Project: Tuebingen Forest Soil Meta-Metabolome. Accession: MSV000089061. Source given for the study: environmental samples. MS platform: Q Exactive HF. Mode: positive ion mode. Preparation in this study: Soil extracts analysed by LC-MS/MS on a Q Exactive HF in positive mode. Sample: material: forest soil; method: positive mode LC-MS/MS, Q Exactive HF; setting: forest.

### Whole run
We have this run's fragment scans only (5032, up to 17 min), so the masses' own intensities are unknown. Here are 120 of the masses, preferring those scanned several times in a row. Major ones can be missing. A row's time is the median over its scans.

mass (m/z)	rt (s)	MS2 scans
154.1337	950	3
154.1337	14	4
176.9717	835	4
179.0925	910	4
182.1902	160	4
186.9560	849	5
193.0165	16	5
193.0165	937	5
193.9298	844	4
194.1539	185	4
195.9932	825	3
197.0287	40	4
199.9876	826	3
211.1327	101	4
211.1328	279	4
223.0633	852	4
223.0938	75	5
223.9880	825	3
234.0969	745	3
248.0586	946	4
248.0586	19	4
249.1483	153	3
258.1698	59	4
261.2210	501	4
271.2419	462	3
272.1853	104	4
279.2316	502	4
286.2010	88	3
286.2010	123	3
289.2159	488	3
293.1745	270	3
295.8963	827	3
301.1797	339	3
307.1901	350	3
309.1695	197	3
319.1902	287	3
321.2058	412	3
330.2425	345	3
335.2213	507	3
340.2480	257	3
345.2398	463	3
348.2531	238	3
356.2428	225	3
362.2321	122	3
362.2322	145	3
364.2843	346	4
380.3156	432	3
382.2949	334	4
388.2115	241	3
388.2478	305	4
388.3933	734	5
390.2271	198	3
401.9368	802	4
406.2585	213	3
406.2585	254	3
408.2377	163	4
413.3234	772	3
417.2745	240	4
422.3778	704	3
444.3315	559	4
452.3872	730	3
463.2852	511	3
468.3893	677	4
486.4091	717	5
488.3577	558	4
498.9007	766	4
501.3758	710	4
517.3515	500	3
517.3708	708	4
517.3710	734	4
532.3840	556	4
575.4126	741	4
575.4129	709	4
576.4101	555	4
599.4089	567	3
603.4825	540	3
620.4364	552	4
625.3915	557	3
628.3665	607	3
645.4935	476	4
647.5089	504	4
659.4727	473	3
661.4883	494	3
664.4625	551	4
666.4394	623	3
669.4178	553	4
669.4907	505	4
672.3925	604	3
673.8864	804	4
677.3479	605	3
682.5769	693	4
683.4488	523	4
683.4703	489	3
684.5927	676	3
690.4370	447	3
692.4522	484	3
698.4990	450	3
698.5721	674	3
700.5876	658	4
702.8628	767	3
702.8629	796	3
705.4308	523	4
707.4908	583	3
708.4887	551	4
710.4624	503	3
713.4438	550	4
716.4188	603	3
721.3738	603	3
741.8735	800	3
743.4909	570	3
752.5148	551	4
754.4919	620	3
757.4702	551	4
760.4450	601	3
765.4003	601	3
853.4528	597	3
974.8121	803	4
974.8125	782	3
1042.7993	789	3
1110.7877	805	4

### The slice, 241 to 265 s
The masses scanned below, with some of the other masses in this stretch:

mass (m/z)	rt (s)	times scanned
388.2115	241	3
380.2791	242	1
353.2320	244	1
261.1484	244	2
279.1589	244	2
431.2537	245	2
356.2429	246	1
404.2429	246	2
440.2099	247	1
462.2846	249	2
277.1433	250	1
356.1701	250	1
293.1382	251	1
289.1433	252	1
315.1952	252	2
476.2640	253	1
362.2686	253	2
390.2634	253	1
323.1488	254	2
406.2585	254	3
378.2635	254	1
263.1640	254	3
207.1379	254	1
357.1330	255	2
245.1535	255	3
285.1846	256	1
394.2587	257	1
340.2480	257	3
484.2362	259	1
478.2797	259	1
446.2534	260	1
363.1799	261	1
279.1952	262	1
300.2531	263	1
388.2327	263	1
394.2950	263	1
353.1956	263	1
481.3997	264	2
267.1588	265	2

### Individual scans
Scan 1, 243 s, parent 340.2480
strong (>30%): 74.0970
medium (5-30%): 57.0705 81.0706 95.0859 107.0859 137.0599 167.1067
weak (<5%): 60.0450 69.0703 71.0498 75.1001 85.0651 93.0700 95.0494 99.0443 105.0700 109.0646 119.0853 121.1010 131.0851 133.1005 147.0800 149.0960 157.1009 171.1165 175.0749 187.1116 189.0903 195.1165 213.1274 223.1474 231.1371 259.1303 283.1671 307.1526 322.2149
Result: Ion formula C19H34NO4+; adduct and structure open.
Annotated peaks: m/z 167.1067 C10H15O2+ loss of C9H19NO2; m/z 137.0599 C8H9O2+; m/z 107.0859 C8H11+; m/z 95.0859 C7H11+; m/z 81.0706 C6H9+; m/z 57.0705 C4H9+

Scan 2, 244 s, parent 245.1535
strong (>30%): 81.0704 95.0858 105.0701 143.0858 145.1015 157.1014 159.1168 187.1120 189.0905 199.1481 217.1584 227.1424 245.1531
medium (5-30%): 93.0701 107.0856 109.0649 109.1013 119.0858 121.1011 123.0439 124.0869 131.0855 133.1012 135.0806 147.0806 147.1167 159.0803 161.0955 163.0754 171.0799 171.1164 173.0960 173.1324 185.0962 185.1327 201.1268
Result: Ion formula C16H21O2+; adduct and structure open.
Annotated peaks: m/z 245.1531 precursor; m/z 227.1424 C16H19O+ loss of H2O; m/z 217.1584 C15H21O+ loss of CO; m/z 201.1268 C14H17O+ loss of C2H4O; m/z 199.1481 C15H19+ loss of CH2O2; m/z 189.0905 C12H13O2+ loss of C4H8; m/z 187.1120 C13H15O+ loss of C3H6O; m/z 185.1327 C14H17+ loss of C2H4O2; m/z 185.0962 C13H13O+ loss of C3H8O; m/z 173.0960 C12H13O+ loss of C4H8O; m/z 171.0799 C12H11O+ loss of C4H10O; m/z 163.0754 C10H11O2+ loss of C6H10; m/z 161.0955 C11H13O+ loss of C5H8O; m/z 159.0803 C11H11O+ loss of C5H10O; m/z 143.0858 C11H11+ loss of C5H10O2; m/z 135.0806 C9H11O+ loss of C7H10O; m/z 123.0439 C7H7O2+ loss of C9H14; m/z 119.0858 C9H11+ loss of C7H10O2; m/z 109.1013 C8H13+ loss of C8H8O2; m/z 109.0649 C7H9O+ loss of C9H12O; m/z 107.0856 C8H11+ loss of C8H10O2; m/z 105.0701 C8H9+ loss of C8H12O2; m/z 95.0858 C7H11+ loss of C9H10O2; m/z 93.0701 C7H9+ loss of C9H12O2; m/z 81.0704 C6H9+ loss of C10H12O2

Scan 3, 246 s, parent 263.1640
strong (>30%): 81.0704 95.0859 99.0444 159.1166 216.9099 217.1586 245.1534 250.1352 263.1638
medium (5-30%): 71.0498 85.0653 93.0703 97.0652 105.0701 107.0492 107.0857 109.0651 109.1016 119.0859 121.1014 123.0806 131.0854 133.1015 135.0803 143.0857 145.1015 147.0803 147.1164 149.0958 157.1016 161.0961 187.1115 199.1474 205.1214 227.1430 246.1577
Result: Ion formula C16H23O3+; adduct and structure open.
Annotated peaks: m/z 263.1638 precursor; m/z 245.1534 C16H21O2+ loss of H2O; m/z 227.1430 C16H19O+ loss of 2 H2O; m/z 217.1586 C15H21O+ loss of CH2O2; m/z 199.1474 C15H19+ loss of CH2O2 + H2O; m/z 187.1115 C13H15O+ loss of C3H8O2; m/z 161.0961 C11H13O+ loss of C5H10O2; m/z 143.0857 C11H11+ loss of C5H12O3; m/z 135.0803 C9H11O+ loss of C7H12O2; m/z 123.0806 C8H11O+ loss of C8H12O2; m/z 119.0859 C9H11+ loss of C7H12O3; m/z 109.1016 C8H13+ loss of C8H10O3; m/z 109.0651 C7H9O+ loss of C9H14O2; m/z 107.0857 C8H11+ loss of C8H12O3; m/z 107.0492 C7H7O+ loss of C9H16O2; m/z 105.0701 C8H9+ loss of C8H14O3; m/z 99.0444 C5H7O2+ loss of C11H16O; m/z 97.0652 C6H9O+ loss of C10H14O2; m/z 95.0859 C7H11+ loss of C9H12O3; m/z 93.0703 C7H9+ loss of C9H14O3; m/z 85.0653 C5H9O+ loss of C11H14O2; m/z 81.0704 C6H9+ loss of C10H14O3; m/z 71.0498 C4H7O+ loss of C12H16O2

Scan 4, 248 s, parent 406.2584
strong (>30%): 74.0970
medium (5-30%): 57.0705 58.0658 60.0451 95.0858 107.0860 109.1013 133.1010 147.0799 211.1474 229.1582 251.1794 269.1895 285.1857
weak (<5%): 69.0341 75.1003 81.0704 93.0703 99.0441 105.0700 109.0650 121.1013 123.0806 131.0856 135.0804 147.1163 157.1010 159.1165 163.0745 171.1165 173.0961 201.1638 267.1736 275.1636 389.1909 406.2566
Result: Ion formula C23H36NO5+; adduct and structure open.
Annotated peaks: m/z 406.2566 precursor; m/z 285.1857 C19H25O2+ loss of C4H11NO3; m/z 269.1895 C19H25O+ loss of C4H11NO4; m/z 229.1582 C16H21O+ loss of C7H15NO4; m/z 211.1474 C16H19+ loss of C7H17NO5; m/z 135.0804 C9H11O+; m/z 109.1013 C8H13+; m/z 107.0860 C8H11+; m/z 95.0858 C7H11+; m/z 74.0970 C4H12N+; m/z 60.0451 C2H6NO+; m/z 58.0658 C3H8N+; m/z 57.0705 C4H9+

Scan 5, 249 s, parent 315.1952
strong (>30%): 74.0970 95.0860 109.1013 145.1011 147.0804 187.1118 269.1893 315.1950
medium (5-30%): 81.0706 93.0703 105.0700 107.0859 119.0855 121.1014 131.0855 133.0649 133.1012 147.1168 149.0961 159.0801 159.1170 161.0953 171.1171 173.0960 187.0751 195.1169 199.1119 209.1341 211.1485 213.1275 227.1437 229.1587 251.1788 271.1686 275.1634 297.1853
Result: Ion formula C20H27O3+; adduct and structure open.
Candidates, with the chance of each: 12-Oxograndiflorenic acid, C=C1CC23CCC4C(C)(C(=O)O)CCCC4(C)C2=CC(=O)C1C3 as [M+H]+: 0.07; CC(C)(O)c1ccc2c(c1)C(O)CC1C(C)(C(=O)O)CCCC21C as [M+H-H2O]+: 0.07; CC(C)c1ccc2c(c1)C(=O)CC1C(C)(C(=O)O)CCCC21C as [M+H]+: 0.06; none of these: 0.80
Annotated peaks: m/z 315.1950 precursor; m/z 297.1853 C20H25O2+ loss of H2O; m/z 229.1587 C16H21O+ loss of C4H6O2; m/z 227.1437 C16H19O+ loss of C4H8O2; m/z 213.1275 C15H17O+ loss of C5H10O2; m/z 211.1485 C16H19+ loss of C4H8O3; m/z 199.1119 C14H15O+ loss of C6H12O2; m/z 195.1169 C15H15+ loss of C5H12O3; m/z 187.1118 C13H15O+ loss of C7H12O2; m/z 187.0751 C12H11O2+ loss of C8H16O; m/z 173.0960 C12H13O+ loss of C8H14O2; m/z 161.0953 C11H13O+ loss of C9H14O2; m/z 159.0801 C11H11O+ loss of C9H16O2; m/z 133.0649 C9H9O+ loss of C11H18O2; m/z 119.0855 C9H11+ loss of C11H16O3; m/z 109.1013 C8H13+; m/z 107.0859 C8H11+; m/z 105.0700 C8H9+; m/z 95.0860 C7H11+; m/z 93.0703 C7H9+; m/z 81.0706 C6H9+

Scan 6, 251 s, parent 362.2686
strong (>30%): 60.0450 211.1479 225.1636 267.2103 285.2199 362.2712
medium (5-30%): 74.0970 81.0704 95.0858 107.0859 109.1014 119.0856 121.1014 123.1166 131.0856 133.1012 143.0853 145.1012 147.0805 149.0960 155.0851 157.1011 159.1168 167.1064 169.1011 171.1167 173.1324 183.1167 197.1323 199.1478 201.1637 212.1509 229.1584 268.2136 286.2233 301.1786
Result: Ion formula C22H36NO3+; adduct and structure open.
Annotated peaks: m/z 362.2712 precursor; m/z 267.2103 C20H27+; m/z 229.1584 C16H21O+ loss of C6H15NO2; m/z 201.1637 C15H21+ loss of C7H15NO3; m/z 199.1478 C15H19+ loss of C7H17NO3; m/z 197.1323 C15H17+; m/z 183.1167 C14H15+; m/z 169.1011 C13H13+; m/z 167.1064 C10H15O2+ loss of C12H21NO; m/z 155.0851 C12H11+; m/z 143.0853 C11H11+; m/z 119.0856 C9H11+; m/z 109.1014 C8H13+; m/z 107.0859 C8H11+; m/z 95.0858 C7H11+; m/z 81.0704 C6H9+

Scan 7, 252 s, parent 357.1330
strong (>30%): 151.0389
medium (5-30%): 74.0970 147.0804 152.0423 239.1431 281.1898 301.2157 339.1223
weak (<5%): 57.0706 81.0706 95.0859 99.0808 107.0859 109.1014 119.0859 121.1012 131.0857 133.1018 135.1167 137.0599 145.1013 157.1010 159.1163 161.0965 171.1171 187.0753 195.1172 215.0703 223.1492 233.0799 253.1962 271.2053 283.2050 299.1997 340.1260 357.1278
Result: C20H21O6+; most likely C20H20O6 as [M+H]+. No structure assigned.
Annotated peaks: m/z 339.1223 C20H19O5+ loss of H2O; m/z 239.1431 C17H19O+ loss of C3H2O5; m/z 187.0753 C12H11O2+ loss of C8H10O4; m/z 151.0389 C8H7O3+; m/z 95.0859 C7H11+

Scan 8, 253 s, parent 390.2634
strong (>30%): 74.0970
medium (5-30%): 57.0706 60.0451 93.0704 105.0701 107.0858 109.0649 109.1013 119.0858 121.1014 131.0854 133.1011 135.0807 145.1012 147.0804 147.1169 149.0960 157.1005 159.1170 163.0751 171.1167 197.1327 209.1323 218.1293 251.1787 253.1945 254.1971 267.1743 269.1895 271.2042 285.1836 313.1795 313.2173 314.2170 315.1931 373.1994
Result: Ion formula C23H36NO4+; adduct and structure open.
Annotated peaks: m/z 313.2173 C21H29O2+ loss of C2H7NO2; m/z 313.1795 C20H25O3+; m/z 269.1895 C19H25O+ loss of C4H11NO3; m/z 253.1945 C19H25+ loss of C4H11NO4; m/z 209.1323 C16H17+; m/z 197.1327 C15H17+ loss of C8H19NO4; m/z 163.0751 C10H11O2+; m/z 135.0807 C9H11O+; m/z 119.0858 C9H11+; m/z 109.1013 C8H13+; m/z 109.0649 C7H9O+; m/z 107.0858 C8H11+; m/z 105.0701 C8H9+; m/z 93.0704 C7H9+; m/z 74.0970 C4H12N+; m/z 60.0451 C2H6NO+; m/z 57.0706 C4H9+

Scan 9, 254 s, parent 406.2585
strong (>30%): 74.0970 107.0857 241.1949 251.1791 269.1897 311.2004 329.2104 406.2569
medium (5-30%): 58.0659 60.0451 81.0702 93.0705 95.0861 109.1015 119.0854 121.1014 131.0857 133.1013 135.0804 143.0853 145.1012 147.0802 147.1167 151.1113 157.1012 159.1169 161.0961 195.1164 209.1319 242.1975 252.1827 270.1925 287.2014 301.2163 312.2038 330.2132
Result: Ion formula C23H36NO5+; adduct and structure open.
Annotated peaks: m/z 406.2569 precursor; m/z 311.2004 C21H27O2+; m/z 301.2163 C20H29O2+ loss of C3H7NO3; m/z 287.2014 C19H27O2+ loss of C4H9NO3; m/z 269.1897 C19H25O+ loss of C4H11NO4; m/z 241.1949 C18H25+ loss of C5H11NO5; m/z 209.1319 C16H17+; m/z 195.1164 C15H15+; m/z 161.0961 C11H13O+; m/z 151.1113 C10H15O+; m/z 143.0853 C11H11+; m/z 135.0804 C9H11O+; m/z 119.0854 C9H11+; m/z 109.1015 C8H13+; m/z 107.0857 C8H11+; m/z 95.0861 C7H11+; m/z 93.0705 C7H9+; m/z 81.0702 C6H9+

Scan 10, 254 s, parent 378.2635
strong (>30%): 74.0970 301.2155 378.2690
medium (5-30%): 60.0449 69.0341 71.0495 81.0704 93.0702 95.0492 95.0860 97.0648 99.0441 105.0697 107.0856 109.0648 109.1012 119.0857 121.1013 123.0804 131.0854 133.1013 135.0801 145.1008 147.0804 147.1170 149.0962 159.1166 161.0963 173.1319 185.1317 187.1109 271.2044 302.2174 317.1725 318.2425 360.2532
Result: Ion formula C22H36NO4+; adduct and structure open.
Annotated peaks: m/z 360.2532 C22H34NO3+ loss of H2O; m/z 318.2425 C20H32NO2+ loss of C2H4O2; m/z 161.0963 C11H13O+; m/z 135.0801 C9H11O+; m/z 123.0804 C8H11O+; m/z 119.0857 C9H11+; m/z 109.1012 C8H13+; m/z 109.0648 C7H9O+; m/z 107.0856 C8H11+; m/z 105.0697 C8H9+; m/z 99.0441 C5H7O2+; m/z 97.0648 C6H9O+; m/z 95.0860 C7H11+; m/z 95.0492 C6H7O+; m/z 93.0702 C7H9+; m/z 81.0704 C6H9+; m/z 74.0970 C4H12N+; m/z 71.0495 C4H7O+; m/z 69.0341 C4H5O+; m/z 60.0449 C2H6NO+

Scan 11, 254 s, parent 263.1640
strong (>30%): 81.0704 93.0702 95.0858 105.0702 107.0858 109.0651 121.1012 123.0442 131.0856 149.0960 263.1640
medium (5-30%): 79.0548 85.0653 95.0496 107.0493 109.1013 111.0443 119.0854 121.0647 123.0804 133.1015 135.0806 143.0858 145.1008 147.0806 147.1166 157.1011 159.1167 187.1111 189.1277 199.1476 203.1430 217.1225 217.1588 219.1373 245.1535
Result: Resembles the [M+H]+ spectrum of 7alpha-Hydroxydehydrocostus lactone (C=C1CCC2(O)C(=C)C(=O)OC2C2C(=C)CCC12, m/z 247.1329); the precursor differs by +CH4. Likely C16H22O3, observed as [M+H]+. The formula is firmer than the structure.
Annotated peaks: m/z 263.1640 precursor; m/z 245.1535 C16H21O2+ loss of H2O; m/z 219.1373 C14H19O2+ loss of C2H4O; m/z 217.1588 C15H21O+ loss of CH2O2; m/z 203.1430 C14H19O+ loss of C2H4O2; m/z 199.1476 C15H19+ loss of CH2O2 + H2O; m/z 189.1277 C13H17O+ loss of C3H6O2; m/z 187.1111 C13H15O+ loss of C3H8O2; m/z 143.0858 C11H11+ loss of C5H12O3; m/z 135.0806 C9H11O+ loss of C7H12O2; m/z 123.0804 C8H11O+ loss of C8H12O2; m/z 121.0647 C8H9O+ loss of C8H14O2; m/z 119.0854 C9H11+ loss of C7H12O3; m/z 111.0443 C6H7O2+ loss of C10H16O; m/z 109.1013 C8H13+ loss of C8H10O3; m/z 109.0651 C7H9O+ loss of C9H14O2; m/z 107.0858 C8H11+ loss of C8H12O3; m/z 105.0702 C8H9+ loss of C8H14O3; m/z 95.0858 C7H11+ loss of C9H12O3; m/z 95.0496 C6H7O+ loss of C10H16O2; m/z 93.0702 C7H9+ loss of C9H14O3; m/z 85.0653 C5H9O+ loss of C11H14O2; m/z 81.0704 C6H9+ loss of C10H14O3; m/z 79.0548 C6H7+ loss of C10H16O3

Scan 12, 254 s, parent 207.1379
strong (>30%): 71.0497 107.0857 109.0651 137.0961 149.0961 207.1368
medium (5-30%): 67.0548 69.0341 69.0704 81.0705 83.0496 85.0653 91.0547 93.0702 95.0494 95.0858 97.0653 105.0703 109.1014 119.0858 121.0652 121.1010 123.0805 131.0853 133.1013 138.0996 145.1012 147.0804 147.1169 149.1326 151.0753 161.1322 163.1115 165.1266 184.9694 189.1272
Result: Ion formula C13H19O2+; adduct and structure open.
Annotated peaks: m/z 207.1368 precursor; m/z 189.1272 C13H17O+ loss of H2O; m/z 163.1115 C11H15O+ loss of C2H4O; m/z 161.1322 C12H17+ loss of CH2O2; m/z 151.0753 C9H11O2+ loss of C4H8; m/z 149.1326 C11H17+ loss of C2H2O2; m/z 137.0961 C9H13O+ loss of C4H6O; m/z 123.0805 C8H11O+ loss of C5H8O; m/z 121.0652 C8H9O+ loss of C5H10O; m/z 119.0858 C9H11+ loss of C4H8O2; m/z 109.1014 C8H13+ loss of C5H6O2; m/z 109.0651 C7H9O+ loss of C6H10O; m/z 107.0857 C8H11+ loss of C5H8O2; m/z 105.0703 C8H9+ loss of C5H10O2; m/z 97.0653 C6H9O+ loss of C7H10O; m/z 95.0858 C7H11+ loss of C6H8O2; m/z 95.0494 C6H7O+ loss of C7H12O; m/z 93.0702 C7H9+ loss of C6H10O2; m/z 91.0547 C7H7+ loss of C6H12O2; m/z 85.0653 C5H9O+ loss of C8H10O; m/z 83.0496 C5H7O+ loss of C8H12O; m/z 81.0705 C6H9+ loss of C7H10O2; m/z 71.0497 C4H7O+ loss of C9H12O; m/z 69.0704 C5H9+ loss of C8H10O2; m/z 69.0341 C4H5O+ loss of C9H14O; m/z 67.0548 C5H7+ loss of C8H12O2

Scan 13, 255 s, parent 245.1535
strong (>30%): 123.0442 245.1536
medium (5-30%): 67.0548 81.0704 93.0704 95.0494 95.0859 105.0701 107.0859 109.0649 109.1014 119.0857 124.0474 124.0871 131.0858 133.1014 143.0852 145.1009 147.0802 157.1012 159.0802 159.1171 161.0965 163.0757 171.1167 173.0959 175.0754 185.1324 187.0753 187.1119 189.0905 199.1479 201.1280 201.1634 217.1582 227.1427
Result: Ion formula C16H21O2+; adduct and structure open.
Annotated peaks: m/z 245.1536 precursor; m/z 227.1427 C16H19O+ loss of H2O; m/z 217.1582 C15H21O+ loss of CO; m/z 201.1634 C15H21+ loss of CO2; m/z 201.1280 C14H17O+ loss of C2H4O; m/z 199.1479 C15H19+ loss of CH2O2; m/z 189.0905 C12H13O2+ loss of C4H8; m/z 187.1119 C13H15O+ loss of C3H6O; m/z 187.0753 C12H11O2+ loss of C4H10; m/z 185.1324 C14H17+ loss of C2H4O2; m/z 175.0754 C11H11O2+ loss of C5H10; m/z 173.0959 C12H13O+ loss of C4H8O; m/z 163.0757 C10H11O2+ loss of C6H10; m/z 161.0965 C11H13O+ loss of C5H8O; m/z 159.0802 C11H11O+ loss of C5H10O; m/z 143.0852 C11H11+ loss of C5H10O2; m/z 123.0442 C7H7O2+ loss of C9H14; m/z 119.0857 C9H11+ loss of C7H10O2; m/z 109.1014 C8H13+ loss of C8H8O2; m/z 109.0649 C7H9O+ loss of C9H12O; m/z 107.0859 C8H11+ loss of C8H10O2; m/z 105.0701 C8H9+ loss of C8H12O2; m/z 95.0859 C7H11+ loss of C9H10O2; m/z 95.0494 C6H7O+ loss of C10H14O; m/z 93.0704 C7H9+ loss of C9H12O2; m/z 81.0704 C6H9+ loss of C10H12O2; m/z 67.0548 C5H7+ loss of C11H14O2

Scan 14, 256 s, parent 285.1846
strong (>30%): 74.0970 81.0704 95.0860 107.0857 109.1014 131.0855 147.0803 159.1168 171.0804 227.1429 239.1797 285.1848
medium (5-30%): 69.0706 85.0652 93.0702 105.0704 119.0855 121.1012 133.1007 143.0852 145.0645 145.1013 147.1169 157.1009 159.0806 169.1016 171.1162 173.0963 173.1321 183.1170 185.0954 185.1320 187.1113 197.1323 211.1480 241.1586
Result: Ion formula C19H25O2+; adduct and structure open.
Annotated peaks: m/z 285.1848 precursor; m/z 241.1586 C17H21O+ loss of C2H4O; m/z 239.1797 C18H23+ loss of CH2O2; m/z 227.1429 C16H19O+ loss of C3H6O; m/z 211.1480 C16H19+ loss of C3H6O2; m/z 197.1323 C15H17+ loss of C4H8O2; m/z 187.1113 C13H15O+ loss of C6H10O; m/z 185.1320 C14H17+ loss of C5H8O2; m/z 185.0954 C13H13O+ loss of C6H12O; m/z 183.1170 C14H15+ loss of C5H10O2; m/z 173.0963 C12H13O+ loss of C7H12O; m/z 171.0804 C12H11O+ loss of C7H14O; m/z 169.1016 C13H13+ loss of C6H12O2; m/z 159.0806 C11H11O+ loss of C8H14O; m/z 145.0645 C10H9O+ loss of C9H16O; m/z 143.0852 C11H11+ loss of C8H14O2; m/z 119.0855 C9H11+ loss of C10H14O2; m/z 109.1014 C8H13+ loss of C11H12O2; m/z 107.0857 C8H11+ loss of C11H14O2; m/z 105.0704 C8H9+ loss of C11H16O2; m/z 95.0860 C7H11+ loss of C12H14O2; m/z 93.0702 C7H9+ loss of C12H16O2; m/z 85.0652 C5H9O+; m/z 81.0704 C6H9+; m/z 69.0706 C5H9+

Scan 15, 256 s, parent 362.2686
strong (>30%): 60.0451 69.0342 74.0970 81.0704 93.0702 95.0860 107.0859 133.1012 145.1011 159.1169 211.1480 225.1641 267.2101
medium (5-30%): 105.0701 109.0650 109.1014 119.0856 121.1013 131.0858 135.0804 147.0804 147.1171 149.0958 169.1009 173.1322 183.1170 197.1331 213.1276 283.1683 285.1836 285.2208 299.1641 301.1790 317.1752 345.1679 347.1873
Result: Ion formula C22H36NO3+; adduct and structure open.
Annotated peaks: m/z 285.2208 C20H29O+ loss of C2H7NO2; m/z 197.1331 C15H17+; m/z 183.1170 C14H15+; m/z 169.1009 C13H13+; m/z 135.0804 C9H11O+; m/z 119.0856 C9H11+; m/z 109.1014 C8H13+; m/z 109.0650 C7H9O+; m/z 107.0859 C8H11+; m/z 105.0701 C8H9+; m/z 95.0860 C7H11+; m/z 93.0702 C7H9+; m/z 81.0704 C6H9+; m/z 69.0342 C4H5O+

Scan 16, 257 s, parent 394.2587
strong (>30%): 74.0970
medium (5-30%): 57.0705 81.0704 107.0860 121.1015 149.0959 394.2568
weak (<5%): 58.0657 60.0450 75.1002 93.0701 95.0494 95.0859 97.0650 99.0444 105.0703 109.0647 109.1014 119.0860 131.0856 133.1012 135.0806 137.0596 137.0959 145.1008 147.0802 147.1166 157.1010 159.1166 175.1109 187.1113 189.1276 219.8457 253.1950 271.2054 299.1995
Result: Ion formula C22H36NO5+; adduct and structure open. Likely class: Prenol lipids.
Annotated peaks: m/z 394.2568 precursor; m/z 187.1113 C13H15O+; m/z 119.0860 C9H11+; m/z 109.1014 C8H13+; m/z 107.0860 C8H11+; m/z 95.0859 C7H11+; m/z 93.0701 C7H9+; m/z 81.0704 C6H9+; m/z 74.0970 C4H12N+; m/z 57.0705 C4H9+

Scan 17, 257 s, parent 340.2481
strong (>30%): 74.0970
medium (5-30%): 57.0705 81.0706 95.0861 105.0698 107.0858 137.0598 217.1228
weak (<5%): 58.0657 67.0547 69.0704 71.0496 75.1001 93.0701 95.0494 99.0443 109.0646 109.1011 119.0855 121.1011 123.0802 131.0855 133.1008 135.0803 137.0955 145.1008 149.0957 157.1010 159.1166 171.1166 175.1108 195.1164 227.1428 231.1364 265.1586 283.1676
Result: Ion formula C19H34NO4+; adduct and structure open.
Annotated peaks: m/z 227.1428 C16H19O+; m/z 137.0598 C8H9O2+; m/z 109.1011 C8H13+; m/z 109.0646 C7H9O+; m/z 107.0858 C8H11+; m/z 105.0698 C8H9+; m/z 99.0443 C5H7O2+; m/z 95.0861 C7H11+; m/z 93.0701 C7H9+; m/z 81.0706 C6H9+; m/z 67.0547 C5H7+; m/z 57.0705 C4H9+

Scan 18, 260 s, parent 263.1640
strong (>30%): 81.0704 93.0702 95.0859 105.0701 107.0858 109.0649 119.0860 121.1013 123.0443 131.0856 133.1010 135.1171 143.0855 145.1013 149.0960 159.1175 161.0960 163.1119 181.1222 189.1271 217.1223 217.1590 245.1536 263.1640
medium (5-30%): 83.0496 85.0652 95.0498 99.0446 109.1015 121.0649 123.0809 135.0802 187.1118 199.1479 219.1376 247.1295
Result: Ion formula C16H23O3+; adduct and structure open.
Candidates, with the chance of each: CC1CCCC=CC2CC(O)CC2C(O)C=CC(=O)O1 as [M+H-H2O]+: 0.16; C=C1CCCC2(C)CC3(OC)OC(=O)C(C)=C3CC12 as [M+H]+: 0.03; none of these: 0.81
Annotated peaks: m/z 263.1640 precursor; m/z 245.1536 C16H21O2+ loss of H2O; m/z 219.1376 C14H19O2+ loss of C2H4O; m/z 217.1590 C15H21O+ loss of CH2O2; m/z 217.1223 C14H17O2+ loss of C2H6O; m/z 199.1479 C15H19+ loss of CH2O2 + H2O; m/z 189.1271 C13H17O+ loss of C3H6O2; m/z 187.1118 C13H15O+ loss of C3H8O2; m/z 181.1222 C11H17O2+ loss of C5H6O; m/z 163.1119 C11H15O+ loss of C5H8O2; m/z 161.0960 C11H13O+ loss of C5H10O2; m/z 143.0855 C11H11+ loss of C5H12O3; m/z 135.0802 C9H11O+ loss of C7H12O2; m/z 123.0809 C8H11O+ loss of C8H12O2; m/z 123.0443 C7H7O2+ loss of C9H16O; m/z 121.0649 C8H9O+ loss of C8H14O2; m/z 119.0860 C9H11+ loss of C7H12O3; m/z 109.1015 C8H13+ loss of C8H10O3; m/z 109.0649 C7H9O+ loss of C9H14O2; m/z 107.0858 C8H11+ loss of C8H12O3; m/z 105.0701 C8H9+ loss of C8H14O3; m/z 99.0446 C5H7O2+ loss of C11H16O; m/z 95.0859 C7H11+ loss of C9H12O3; m/z 95.0498 C6H7O+ loss of C10H16O2; m/z 93.0702 C7H9+ loss of C9H14O3; m/z 85.0652 C5H9O+ loss of C11H14O2; m/z 83.0496 C5H7O+ loss of C11H16O2; m/z 81.0704 C6H9+ loss of C10H14O3

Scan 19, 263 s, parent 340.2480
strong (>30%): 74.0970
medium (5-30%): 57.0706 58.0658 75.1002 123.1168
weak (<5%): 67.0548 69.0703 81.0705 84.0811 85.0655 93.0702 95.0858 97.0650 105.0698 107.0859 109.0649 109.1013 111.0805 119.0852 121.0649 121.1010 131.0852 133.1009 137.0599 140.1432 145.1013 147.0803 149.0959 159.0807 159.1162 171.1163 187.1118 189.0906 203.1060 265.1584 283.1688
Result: Ion formula C19H34NO4+; adduct and structure open.
Annotated peaks: m/z 81.0705 C6H9+; m/z 57.0706 C4H9+

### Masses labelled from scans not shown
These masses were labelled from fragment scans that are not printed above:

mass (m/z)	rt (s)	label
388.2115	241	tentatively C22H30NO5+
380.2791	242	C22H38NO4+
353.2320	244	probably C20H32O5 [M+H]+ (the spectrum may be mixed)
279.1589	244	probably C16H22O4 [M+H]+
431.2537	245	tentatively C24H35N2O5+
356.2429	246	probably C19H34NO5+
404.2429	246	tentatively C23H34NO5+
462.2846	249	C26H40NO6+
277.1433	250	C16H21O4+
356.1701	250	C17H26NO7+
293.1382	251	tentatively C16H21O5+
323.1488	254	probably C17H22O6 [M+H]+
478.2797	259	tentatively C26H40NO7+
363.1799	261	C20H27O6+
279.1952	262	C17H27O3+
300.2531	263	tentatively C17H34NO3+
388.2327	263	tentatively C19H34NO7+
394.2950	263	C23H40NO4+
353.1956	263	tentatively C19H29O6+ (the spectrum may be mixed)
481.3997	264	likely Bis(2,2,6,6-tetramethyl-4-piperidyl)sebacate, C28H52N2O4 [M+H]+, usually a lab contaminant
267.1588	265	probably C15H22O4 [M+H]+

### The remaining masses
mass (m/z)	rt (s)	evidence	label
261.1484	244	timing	probably [M+H-H2O]+ of the molecule that gives 279.1589 (C16H22O4)
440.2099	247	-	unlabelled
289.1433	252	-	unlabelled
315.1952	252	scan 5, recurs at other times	C20H27O3+ (perhaps background, or a peak's tail)
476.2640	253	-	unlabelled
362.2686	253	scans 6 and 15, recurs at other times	C22H36NO3+ (perhaps background, or a peak's tail)
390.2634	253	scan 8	C23H36NO4+
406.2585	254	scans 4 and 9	C23H36NO5+
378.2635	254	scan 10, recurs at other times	C22H36NO4+ (perhaps background, or a peak's tail)
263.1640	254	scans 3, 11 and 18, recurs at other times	probably C16H22O3 [M+H]+ (perhaps background, or a peak's tail)
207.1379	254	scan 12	C13H19O2+
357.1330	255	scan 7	probably C20H20O6 [M+H]+
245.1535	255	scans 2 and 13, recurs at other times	C16H21O2+ (perhaps background, or a peak's tail)
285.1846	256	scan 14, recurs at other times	C19H25O2+ (perhaps background, or a peak's tail)
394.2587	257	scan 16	C22H36NO5+
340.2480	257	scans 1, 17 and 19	C19H34NO4+
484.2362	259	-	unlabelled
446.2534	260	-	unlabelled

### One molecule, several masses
- At 244 s, 2 masses probably come from one molecule, C16H22O4: 279.1589 [M+H]+ and 261.1484 [M+H-H2O]+.